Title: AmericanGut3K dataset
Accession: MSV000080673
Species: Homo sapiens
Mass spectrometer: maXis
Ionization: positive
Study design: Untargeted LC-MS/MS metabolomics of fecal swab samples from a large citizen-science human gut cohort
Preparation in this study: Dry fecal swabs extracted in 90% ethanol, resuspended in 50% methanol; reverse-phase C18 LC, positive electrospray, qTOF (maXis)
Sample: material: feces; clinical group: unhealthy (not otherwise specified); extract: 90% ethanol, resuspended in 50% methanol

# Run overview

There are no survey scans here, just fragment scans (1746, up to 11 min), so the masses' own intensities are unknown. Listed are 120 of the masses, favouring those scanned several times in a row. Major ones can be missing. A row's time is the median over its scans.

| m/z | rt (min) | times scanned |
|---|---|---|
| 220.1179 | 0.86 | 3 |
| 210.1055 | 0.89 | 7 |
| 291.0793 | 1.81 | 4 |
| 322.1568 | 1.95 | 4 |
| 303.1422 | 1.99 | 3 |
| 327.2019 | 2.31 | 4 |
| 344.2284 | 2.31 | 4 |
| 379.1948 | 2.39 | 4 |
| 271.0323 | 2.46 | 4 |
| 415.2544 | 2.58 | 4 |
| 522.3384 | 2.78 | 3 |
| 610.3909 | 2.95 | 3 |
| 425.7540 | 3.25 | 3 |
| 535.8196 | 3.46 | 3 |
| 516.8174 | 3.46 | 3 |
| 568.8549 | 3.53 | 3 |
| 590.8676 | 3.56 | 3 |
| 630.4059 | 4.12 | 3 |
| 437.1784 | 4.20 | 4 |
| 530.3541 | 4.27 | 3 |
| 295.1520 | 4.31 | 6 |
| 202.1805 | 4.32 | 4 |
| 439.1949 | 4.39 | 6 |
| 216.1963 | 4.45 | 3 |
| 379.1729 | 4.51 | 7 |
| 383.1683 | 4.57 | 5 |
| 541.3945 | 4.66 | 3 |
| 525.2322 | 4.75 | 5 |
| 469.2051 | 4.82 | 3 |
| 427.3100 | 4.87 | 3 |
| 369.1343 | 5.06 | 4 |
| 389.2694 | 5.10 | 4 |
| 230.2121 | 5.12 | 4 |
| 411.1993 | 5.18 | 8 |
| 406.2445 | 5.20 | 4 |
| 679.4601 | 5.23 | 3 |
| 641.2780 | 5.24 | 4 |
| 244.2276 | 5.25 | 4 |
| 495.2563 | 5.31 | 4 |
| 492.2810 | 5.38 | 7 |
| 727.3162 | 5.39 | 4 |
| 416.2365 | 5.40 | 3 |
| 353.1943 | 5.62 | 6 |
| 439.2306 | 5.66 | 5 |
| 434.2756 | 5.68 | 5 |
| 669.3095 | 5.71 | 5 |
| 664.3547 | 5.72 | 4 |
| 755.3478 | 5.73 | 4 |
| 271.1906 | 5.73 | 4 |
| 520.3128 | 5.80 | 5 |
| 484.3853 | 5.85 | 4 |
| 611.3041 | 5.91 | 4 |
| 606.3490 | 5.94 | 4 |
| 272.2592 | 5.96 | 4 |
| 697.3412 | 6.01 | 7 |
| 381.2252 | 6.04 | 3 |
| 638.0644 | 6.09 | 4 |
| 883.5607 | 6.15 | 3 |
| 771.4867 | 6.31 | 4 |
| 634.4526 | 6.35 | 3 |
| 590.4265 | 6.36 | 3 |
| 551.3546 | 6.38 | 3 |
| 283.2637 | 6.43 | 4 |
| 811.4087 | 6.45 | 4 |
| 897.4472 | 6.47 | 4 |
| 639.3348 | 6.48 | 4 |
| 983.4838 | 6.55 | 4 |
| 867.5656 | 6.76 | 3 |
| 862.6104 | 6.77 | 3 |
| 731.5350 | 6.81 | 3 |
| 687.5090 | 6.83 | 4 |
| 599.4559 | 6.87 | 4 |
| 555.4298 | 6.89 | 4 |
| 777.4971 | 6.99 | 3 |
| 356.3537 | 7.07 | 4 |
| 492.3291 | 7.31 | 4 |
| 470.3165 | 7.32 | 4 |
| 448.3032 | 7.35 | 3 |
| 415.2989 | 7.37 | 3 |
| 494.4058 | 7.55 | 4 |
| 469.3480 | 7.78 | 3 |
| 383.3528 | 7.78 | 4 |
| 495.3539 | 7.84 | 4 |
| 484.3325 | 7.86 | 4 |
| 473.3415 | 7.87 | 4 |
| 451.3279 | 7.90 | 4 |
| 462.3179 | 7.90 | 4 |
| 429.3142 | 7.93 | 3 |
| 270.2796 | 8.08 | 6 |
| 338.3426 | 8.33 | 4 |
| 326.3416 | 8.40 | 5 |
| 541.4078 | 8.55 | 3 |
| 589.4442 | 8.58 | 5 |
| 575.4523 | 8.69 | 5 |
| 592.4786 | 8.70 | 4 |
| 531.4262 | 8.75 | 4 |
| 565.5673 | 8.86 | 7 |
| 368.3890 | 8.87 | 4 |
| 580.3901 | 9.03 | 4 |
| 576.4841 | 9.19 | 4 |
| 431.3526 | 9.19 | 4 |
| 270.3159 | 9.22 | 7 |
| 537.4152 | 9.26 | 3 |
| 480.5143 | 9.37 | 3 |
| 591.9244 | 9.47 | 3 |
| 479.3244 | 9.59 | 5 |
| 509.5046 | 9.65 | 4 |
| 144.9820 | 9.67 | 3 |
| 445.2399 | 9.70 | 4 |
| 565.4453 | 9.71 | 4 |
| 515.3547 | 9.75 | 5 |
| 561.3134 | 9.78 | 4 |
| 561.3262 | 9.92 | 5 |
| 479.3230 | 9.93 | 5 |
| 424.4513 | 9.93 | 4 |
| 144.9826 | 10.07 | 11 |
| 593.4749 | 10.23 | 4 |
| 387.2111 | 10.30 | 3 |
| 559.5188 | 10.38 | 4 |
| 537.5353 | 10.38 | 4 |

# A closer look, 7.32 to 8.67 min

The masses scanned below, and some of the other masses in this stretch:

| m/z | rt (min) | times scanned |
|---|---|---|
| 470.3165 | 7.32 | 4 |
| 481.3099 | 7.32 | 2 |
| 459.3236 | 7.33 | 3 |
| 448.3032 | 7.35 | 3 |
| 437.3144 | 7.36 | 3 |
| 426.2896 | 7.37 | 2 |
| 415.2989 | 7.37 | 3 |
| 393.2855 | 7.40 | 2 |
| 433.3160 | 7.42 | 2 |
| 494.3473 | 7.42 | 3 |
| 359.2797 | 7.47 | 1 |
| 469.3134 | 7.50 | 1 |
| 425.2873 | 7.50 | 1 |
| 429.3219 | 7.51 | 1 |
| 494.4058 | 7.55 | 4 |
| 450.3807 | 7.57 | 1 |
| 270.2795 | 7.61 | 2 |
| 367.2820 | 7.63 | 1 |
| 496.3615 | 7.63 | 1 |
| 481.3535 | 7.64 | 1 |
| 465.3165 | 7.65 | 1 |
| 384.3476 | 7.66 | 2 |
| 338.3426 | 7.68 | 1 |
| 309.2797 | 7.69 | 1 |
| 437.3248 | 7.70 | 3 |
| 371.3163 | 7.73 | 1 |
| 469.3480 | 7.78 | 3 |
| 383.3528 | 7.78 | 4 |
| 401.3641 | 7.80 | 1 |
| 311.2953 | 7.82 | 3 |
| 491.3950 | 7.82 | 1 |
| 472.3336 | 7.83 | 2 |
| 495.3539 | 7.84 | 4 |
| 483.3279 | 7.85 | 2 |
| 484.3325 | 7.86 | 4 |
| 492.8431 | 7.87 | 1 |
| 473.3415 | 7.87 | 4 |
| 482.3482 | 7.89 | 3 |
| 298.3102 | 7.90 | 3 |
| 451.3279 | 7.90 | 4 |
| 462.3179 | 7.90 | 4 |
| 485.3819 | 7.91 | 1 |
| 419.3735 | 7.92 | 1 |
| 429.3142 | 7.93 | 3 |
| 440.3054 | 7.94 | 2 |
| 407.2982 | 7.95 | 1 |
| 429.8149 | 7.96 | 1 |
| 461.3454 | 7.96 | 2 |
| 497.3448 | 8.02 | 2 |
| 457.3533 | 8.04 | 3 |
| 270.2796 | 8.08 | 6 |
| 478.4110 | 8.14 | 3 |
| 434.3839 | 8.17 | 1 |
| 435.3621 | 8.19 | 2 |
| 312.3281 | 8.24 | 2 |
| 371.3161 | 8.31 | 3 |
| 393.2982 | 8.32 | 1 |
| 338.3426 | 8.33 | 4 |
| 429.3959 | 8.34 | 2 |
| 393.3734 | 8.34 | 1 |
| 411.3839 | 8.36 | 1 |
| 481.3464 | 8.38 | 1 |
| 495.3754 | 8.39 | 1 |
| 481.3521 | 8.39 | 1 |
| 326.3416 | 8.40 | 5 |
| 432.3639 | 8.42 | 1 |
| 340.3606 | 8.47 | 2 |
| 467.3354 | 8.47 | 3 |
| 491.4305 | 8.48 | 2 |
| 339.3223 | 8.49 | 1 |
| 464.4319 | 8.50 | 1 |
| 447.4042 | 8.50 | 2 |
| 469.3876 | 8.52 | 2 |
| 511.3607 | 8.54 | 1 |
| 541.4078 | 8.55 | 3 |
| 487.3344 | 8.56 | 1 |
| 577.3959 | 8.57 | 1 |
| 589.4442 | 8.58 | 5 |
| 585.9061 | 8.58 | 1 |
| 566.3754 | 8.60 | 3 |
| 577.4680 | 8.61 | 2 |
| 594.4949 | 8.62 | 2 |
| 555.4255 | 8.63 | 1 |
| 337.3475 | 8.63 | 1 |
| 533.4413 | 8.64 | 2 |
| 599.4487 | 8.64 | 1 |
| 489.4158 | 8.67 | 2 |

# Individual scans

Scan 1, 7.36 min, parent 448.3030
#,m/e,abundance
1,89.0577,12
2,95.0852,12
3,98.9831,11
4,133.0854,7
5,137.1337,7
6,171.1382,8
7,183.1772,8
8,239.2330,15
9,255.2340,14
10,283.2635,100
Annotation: Tentative composition C26H42NO5+. This scan alone may not settle the call.
Peak formulas, by exact mass: m/z 95.0852 C7H11+; m/z 171.1382 C10H19O2+; m/z 283.2635 C18H35O2+

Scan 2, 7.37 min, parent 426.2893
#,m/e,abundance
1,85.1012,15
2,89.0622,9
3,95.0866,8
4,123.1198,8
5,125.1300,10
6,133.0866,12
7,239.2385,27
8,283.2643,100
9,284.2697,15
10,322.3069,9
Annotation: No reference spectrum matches. No formula scored well. Fragments with one fitting formula: 85.1012 C6H13+.

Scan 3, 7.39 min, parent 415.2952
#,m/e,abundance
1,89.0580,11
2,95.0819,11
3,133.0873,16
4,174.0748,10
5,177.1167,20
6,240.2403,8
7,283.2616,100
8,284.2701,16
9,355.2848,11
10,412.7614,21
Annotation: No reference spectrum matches. No formula scored well.

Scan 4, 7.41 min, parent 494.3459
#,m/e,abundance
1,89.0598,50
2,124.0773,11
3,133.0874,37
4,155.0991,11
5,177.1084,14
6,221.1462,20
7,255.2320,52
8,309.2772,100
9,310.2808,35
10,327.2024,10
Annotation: Tentative composition C28H48NO6+. This scan alone may not settle the call.
Peak formulas, by exact mass: m/z 255.2320 C16H31O2+; m/z 309.2772 C20H37O2+; m/z 327.2024 C17H29NO5+•

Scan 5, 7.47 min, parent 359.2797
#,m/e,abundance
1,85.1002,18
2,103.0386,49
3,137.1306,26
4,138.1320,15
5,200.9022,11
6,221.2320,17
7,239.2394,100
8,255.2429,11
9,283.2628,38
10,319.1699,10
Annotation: Tentative composition C20H39O5+. Some main peaks are unassigned, so the spectrum may be mixed.

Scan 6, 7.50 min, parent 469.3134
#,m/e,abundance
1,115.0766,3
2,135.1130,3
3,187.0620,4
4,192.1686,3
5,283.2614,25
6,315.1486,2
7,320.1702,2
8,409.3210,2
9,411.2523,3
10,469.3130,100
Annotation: Tentative composition C24H46NaO7+. This ion alone may not settle the call.
Peak formulas, by exact mass: m/z 283.2614 C18H35O2+

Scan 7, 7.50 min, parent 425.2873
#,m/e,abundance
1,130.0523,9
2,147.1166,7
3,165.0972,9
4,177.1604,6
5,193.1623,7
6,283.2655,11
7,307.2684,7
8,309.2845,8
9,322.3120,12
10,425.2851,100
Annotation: Tentative composition C22H42NaO6+. This scan alone may not settle the call.

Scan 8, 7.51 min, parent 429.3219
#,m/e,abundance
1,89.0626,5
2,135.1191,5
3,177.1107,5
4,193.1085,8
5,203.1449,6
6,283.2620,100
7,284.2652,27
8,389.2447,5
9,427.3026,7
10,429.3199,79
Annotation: Tentative composition C24H45O6+. This scan alone may not settle the call.
Peak formulas, by exact mass: m/z 283.2620 C18H35O2+; m/z 429.3199 C24H45O6+ (precursor)

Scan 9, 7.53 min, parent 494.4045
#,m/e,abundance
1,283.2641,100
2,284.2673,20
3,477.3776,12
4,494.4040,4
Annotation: Ion formula C26H56NO7+; adduct and structure open. Some main peaks are unassigned, so the spectrum may be mixed.

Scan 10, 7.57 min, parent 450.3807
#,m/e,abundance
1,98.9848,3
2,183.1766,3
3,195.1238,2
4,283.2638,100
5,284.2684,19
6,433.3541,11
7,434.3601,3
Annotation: Ion formula C24H52NO6+; adduct and structure open. Some main peaks are unassigned, so the spectrum may be mixed.

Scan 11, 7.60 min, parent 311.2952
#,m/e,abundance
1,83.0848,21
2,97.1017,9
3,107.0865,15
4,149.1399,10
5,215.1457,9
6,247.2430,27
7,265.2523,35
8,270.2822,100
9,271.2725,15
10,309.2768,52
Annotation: Tentative composition C20H39O2+.

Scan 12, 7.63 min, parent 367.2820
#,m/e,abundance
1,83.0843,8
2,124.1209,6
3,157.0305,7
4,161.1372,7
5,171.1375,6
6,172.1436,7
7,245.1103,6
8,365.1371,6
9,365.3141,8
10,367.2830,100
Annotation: Tentative composition C22H39O4+. This scan alone may not settle the call.

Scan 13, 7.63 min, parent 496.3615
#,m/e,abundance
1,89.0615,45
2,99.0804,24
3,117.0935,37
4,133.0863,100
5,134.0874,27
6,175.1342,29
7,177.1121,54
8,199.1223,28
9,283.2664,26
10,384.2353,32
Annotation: Tentative composition C28H50NO6+. This scan alone may not settle the call.

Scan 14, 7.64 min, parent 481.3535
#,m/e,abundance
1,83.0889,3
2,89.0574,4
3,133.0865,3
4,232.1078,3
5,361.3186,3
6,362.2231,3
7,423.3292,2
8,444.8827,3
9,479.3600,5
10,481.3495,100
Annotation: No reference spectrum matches. No formula scored well.

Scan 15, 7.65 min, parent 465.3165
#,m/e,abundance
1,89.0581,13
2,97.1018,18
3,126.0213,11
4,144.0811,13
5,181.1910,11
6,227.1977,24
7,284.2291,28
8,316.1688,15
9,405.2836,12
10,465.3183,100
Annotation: Tentative composition C25H46NaO6+. This scan alone may not settle the call.

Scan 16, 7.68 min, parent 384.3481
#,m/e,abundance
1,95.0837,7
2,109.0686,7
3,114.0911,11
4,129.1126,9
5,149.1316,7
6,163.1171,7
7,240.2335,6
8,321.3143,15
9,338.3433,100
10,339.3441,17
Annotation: Ion formula C23H46NO3+; adduct and structure open. This scan alone may not settle the call.

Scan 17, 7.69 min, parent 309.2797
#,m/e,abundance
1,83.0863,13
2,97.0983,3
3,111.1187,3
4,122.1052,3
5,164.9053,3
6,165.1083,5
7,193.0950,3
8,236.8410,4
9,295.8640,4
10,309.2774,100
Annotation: Tentative composition C20H37O2+.

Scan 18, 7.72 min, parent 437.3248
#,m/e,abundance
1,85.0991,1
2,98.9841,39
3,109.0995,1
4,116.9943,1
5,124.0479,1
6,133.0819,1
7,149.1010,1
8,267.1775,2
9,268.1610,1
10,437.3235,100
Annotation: Tentative composition C24H46NaO5+. This ion alone may not settle the call.

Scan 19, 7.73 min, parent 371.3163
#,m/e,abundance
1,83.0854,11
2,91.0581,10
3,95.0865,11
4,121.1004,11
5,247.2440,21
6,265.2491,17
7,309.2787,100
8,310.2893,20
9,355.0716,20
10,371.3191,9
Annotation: Ion formula C22H43O4+; adduct and structure open. This scan alone may not settle the call.
Peak formulas, by exact mass: m/z 83.0854 C6H11+; m/z 121.1004 C9H13+; m/z 309.2787 C20H37O2+ (loss of C2H6O2); m/z 371.3191 C22H43O4+ (precursor)

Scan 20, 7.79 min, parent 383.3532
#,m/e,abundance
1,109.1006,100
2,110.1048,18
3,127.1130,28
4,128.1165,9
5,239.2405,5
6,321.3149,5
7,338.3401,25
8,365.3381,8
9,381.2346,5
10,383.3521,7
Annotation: Likely formula C24H46O3 ([M+H]+, ion C24H47O3+). This scan alone may not settle the call.
Peak formulas, by exact mass: m/z 109.1006 C8H13+; m/z 321.3149 C22H41O+ (loss of C2H6O2); m/z 383.3521 C24H47O3+ (precursor)

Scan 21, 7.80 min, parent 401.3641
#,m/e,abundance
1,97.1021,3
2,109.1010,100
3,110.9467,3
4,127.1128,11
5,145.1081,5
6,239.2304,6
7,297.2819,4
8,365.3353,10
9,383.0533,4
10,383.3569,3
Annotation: Tentative composition C24H49O4+. This ion alone may not settle the call.
Peak formulas, by exact mass: m/z 109.1010 C8H13+

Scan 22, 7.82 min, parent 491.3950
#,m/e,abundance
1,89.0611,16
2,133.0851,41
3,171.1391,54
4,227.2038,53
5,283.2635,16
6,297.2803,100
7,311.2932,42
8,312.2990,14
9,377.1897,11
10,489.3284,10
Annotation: Ion formula C27H55O7+; adduct and structure open. This scan alone may not settle the call.

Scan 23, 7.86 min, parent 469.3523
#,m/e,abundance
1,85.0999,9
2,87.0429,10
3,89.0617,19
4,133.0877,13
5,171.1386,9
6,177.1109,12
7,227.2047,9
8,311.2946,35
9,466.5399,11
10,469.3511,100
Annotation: Tentative composition C27H49O6+. This scan alone may not settle the call.

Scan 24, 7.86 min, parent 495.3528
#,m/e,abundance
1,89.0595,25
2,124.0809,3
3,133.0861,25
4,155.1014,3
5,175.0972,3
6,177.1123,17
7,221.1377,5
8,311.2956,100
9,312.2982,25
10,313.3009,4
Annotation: Tentative composition C24H52N2O6P+. This scan alone may not settle the call.
Peak formulas, by exact mass: m/z 311.2956 C20H39O2+

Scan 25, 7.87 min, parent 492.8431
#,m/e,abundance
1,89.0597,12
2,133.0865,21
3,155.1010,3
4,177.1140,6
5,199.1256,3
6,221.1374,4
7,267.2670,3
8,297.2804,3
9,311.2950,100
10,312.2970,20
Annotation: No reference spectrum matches. No formula scored well. Fragments with one fitting formula: 89.0597 C4H9O2+.

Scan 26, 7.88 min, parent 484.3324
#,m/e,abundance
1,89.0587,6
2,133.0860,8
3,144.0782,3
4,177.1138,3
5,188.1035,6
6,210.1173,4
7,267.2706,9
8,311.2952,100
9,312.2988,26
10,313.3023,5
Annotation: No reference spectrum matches. No formula scored well. Fragments with one fitting formula: 89.0587 C4H9O2+.

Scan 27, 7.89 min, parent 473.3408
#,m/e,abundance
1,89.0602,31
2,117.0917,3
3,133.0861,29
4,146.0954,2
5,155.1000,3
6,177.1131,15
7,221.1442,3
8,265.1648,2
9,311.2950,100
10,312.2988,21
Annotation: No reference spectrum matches. No formula scored well. Fragments with one fitting formula: 89.0602 C4H9O2+.

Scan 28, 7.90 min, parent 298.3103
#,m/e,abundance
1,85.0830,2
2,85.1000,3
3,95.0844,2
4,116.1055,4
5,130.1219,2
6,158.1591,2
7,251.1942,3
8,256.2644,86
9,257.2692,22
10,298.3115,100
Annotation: Likely formula C19H39NO ([M+H]+, ion C19H40NO+). Class: Fatty Acyls.
Peak formulas, by exact mass: m/z 256.2644 C16H34NO+ (loss of C3H6); m/z 298.3115 C19H40NO+ (precursor)
Ranked candidates for C19H39NO [M+H]+: Hexadecanoic acid propylamide, CCCCCCCCCCCCCCCC(=O)NCCC: 15%; Palmitoylisopropylamide, CCCCCCCCCCCCCCCC(=O)NC(C)C: 9%; none of these: 76%

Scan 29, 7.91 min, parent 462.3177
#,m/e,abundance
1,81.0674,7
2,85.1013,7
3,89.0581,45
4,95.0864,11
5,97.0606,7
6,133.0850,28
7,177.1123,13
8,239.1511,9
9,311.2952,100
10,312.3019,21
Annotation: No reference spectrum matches. Candidate ion formulas, none certain: C22H44N3O7+ 0.10. Fragments with one fitting formula: 85.1013 C6H13+.

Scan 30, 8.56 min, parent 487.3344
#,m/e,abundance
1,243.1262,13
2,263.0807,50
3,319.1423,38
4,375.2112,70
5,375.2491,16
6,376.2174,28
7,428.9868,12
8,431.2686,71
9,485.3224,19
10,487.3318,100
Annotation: Ion formula C30H48O3P+; adduct and structure open. This scan alone may not settle the call.

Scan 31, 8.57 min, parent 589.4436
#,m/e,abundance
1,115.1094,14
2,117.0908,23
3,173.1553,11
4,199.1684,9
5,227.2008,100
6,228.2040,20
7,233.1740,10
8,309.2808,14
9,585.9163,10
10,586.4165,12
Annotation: Tentative composition C36H61O6+. This scan alone may not settle the call.
Peak formulas, by exact mass: m/z 117.0908 C6H13O2+; m/z 199.1684 C12H23O2+; m/z 227.2008 C14H27O2+; m/z 233.1740 C12H25O4+

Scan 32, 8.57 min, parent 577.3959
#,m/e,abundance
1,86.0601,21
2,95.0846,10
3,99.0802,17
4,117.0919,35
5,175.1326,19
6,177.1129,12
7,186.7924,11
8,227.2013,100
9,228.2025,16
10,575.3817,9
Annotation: Tentative composition C30H57O10+. This scan alone may not settle the call.
Peak formulas, by exact mass: m/z 95.0846 C7H11+; m/z 99.0802 C6H11O+; m/z 175.1326 C9H19O3+; m/z 227.2013 C14H27O2+
Ranked candidates for C30H56O10 [M+H]+: CCCCCCCCCCCC(O)CC(=O)OC(CCCCCCC)CC(=O)OC1OC(CO)C(O)C(O)C1O: 9%; C=C(C)C(=O)OCCOCCOCCOCCOCCOCCOCCOC(=O)CCCCCCCCCCC: 7%; CCCCCCCCCCCC(CC(=O)OC(=O)CC(O)CCCCCCC)OC1OC(CO)C(O)C(O)C1O: 5%; none of these: 79%

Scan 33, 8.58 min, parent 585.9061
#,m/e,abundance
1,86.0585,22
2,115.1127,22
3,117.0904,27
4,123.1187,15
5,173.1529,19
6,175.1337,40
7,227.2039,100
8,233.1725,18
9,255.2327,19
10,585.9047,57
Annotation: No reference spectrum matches. No formula scored well.

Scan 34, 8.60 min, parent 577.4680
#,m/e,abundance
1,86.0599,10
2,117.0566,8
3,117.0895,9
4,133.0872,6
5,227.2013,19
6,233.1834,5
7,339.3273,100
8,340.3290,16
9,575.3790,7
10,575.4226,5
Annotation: Tentative composition C32H65O8+. This scan alone may not settle the call.

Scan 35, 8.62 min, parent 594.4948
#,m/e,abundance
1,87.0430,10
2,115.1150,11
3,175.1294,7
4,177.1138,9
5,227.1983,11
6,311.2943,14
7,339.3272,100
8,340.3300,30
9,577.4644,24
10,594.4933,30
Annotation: Tentative composition C32H68NO8+. This ion alone may not settle the call. Some main peaks are unassigned, so the spectrum may be mixed.

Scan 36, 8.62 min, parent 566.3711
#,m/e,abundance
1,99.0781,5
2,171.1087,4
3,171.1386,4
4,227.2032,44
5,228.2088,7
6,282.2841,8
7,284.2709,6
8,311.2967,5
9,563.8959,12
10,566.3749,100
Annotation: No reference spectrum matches. No formula scored well. Fragments with one fitting formula: 171.1386 C10H19O2+.

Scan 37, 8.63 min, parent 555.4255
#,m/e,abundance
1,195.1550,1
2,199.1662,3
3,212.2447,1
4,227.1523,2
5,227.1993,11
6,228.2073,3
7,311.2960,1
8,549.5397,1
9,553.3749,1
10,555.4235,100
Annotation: Likely formula C30H60O7 ([M+Na]+, ion C30H60NaO7+). This scan alone may not settle the call.
Peak formulas, by exact mass: m/z 227.1993 C14H27O2+; m/z 555.4235 C30H60NaO7+ (precursor)
Ranked candidates for C30H60O7 [M+Na]+: CCCCCCCCCCCC(=O)OCCOCCOCCOCCOCCOCCCCCCCC: 48%; none of these: 52%

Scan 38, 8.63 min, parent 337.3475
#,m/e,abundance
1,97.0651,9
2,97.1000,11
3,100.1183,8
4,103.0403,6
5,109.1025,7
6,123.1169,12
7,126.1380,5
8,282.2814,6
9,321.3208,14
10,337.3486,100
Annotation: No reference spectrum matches. No formula scored well. Fragments with one fitting formula: 123.1169 C9H15+, 97.1000 C7H13+, 97.0651 C6H9O+.

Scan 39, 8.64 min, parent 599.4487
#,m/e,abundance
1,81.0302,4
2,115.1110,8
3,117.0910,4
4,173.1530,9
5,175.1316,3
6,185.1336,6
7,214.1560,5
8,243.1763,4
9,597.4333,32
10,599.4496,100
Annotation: Tentative composition C32H64NaO8+. This scan alone may not settle the call.

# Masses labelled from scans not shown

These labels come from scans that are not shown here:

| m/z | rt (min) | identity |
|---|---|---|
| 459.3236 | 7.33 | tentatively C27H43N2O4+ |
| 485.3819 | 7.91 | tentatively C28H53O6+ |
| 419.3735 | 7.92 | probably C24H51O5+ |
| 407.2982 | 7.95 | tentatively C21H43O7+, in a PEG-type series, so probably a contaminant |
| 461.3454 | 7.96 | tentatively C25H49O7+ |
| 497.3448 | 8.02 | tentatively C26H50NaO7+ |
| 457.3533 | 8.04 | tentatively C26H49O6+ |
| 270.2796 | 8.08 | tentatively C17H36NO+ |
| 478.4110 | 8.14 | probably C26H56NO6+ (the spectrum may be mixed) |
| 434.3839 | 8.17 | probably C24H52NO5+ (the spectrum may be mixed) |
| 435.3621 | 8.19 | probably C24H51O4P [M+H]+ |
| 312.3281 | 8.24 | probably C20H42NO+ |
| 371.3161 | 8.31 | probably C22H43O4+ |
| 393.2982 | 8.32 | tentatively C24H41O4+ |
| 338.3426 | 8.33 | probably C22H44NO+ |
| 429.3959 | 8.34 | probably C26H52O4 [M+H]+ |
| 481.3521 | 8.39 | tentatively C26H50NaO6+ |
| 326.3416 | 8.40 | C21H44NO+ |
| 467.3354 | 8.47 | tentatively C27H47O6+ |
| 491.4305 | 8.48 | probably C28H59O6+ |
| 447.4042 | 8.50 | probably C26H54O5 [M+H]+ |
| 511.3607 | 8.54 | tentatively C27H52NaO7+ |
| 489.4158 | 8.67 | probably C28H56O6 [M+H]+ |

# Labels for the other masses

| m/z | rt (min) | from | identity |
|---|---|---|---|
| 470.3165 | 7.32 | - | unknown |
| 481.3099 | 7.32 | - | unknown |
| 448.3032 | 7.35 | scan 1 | tentatively C26H42NO5+ |
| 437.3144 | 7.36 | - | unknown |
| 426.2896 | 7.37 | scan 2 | unknown |
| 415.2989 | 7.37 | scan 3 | unknown |
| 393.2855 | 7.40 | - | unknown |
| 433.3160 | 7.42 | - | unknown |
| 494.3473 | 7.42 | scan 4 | tentatively C28H48NO6+ |
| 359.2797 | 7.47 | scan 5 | tentatively C20H39O5+ (the spectrum may be mixed) |
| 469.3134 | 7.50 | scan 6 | tentatively C24H46NaO7+ |
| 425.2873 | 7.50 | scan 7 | tentatively C22H42NaO6+ |
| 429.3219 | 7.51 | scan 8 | tentatively C24H45O6+ |
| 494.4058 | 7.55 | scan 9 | probably C26H56NO7+ (the spectrum may be mixed) |
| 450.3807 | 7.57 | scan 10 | probably C24H52NO6+ (the spectrum may be mixed) |
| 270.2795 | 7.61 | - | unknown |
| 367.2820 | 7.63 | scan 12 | tentatively C22H39O4+ |
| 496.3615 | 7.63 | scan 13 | tentatively C28H50NO6+ |
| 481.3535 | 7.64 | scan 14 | unknown |
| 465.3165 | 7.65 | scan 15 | tentatively C25H46NaO6+ |
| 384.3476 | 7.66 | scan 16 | probably C23H46NO3+ |
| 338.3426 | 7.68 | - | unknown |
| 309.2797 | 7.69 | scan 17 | tentatively C20H37O2+ |
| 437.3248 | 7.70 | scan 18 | tentatively C24H46NaO5+ |
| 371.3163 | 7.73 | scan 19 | probably C22H43O4+ |
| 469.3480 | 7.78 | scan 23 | tentatively C27H49O6+ |
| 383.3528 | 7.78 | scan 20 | probably C24H46O3 [M+H]+ |
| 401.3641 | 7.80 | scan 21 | tentatively C24H49O4+ |
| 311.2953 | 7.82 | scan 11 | tentatively C20H39O2+ |
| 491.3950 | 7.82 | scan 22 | probably C27H55O7+ |
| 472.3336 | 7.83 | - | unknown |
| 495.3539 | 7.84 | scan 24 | tentatively C24H52N2O6P+ |
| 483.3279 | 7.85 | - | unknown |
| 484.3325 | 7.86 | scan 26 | unknown |
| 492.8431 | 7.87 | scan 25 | unknown |
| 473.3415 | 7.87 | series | likely a PEG-type polymer or detergent, one of a series with steps of C2H4O |
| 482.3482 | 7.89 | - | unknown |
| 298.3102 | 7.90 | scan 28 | probably C19H39NO [M+H]+ |
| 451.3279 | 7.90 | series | likely a PEG-type polymer or detergent, one of a series with steps of C2H4O |
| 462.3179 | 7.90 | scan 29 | unknown |
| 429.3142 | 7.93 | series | likely a PEG-type polymer or detergent, one of a series with steps of C2H4O |
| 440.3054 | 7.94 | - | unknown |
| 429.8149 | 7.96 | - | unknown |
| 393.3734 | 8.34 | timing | probably [M+H-2H2O]+ of the molecule that gives 429.3959 (C26H52O4) |
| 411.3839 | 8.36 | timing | probably [M+H-H2O]+ of the molecule that gives 429.3959 (C26H52O4) |
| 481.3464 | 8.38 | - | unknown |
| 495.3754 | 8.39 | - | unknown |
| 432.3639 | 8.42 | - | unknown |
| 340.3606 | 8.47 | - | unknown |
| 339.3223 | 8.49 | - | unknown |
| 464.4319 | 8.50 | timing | probably [M+NH4]+ of the molecule that gives 447.4042 (C26H54O5) |
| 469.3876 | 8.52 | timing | probably [M+Na]+ of the molecule that gives 447.4042 (C26H54O5) |
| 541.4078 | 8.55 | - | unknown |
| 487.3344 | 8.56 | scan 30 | probably C30H48O3P+ |
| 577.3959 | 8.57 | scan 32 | tentatively C30H57O10+ |
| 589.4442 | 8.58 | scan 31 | tentatively C36H61O6+ |
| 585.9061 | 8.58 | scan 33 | unknown |
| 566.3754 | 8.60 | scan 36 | unknown |
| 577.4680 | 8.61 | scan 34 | tentatively C32H65O8+ |
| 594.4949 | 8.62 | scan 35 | tentatively C32H68NO8+ (the spectrum may be mixed) |
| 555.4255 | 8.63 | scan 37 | probably C30H60O7 [M+Na]+ |
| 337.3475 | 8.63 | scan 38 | unknown |
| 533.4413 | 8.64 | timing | probably [M+H]+ of the molecule that gives 555.4255 (C30H60O7) |
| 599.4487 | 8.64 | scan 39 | tentatively C32H64NaO8+ |

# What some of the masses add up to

- At 8.34 min, 3 masses probably come from one molecule, C26H52O4: 429.3959 [M+H]+, 411.3839 [M+H-H2O]+ and 393.3734 [M+H-2H2O]+.
- At 8.50 min, 3 masses probably come from one molecule, C26H54O5: 447.4042 [M+H]+, 469.3876 [M+Na]+ and 464.4319 [M+NH4]+.
- At 8.63 min, 2 masses probably come from one molecule, C30H60O7: 555.4255 [M+Na]+ and 533.4413 [M+H]+.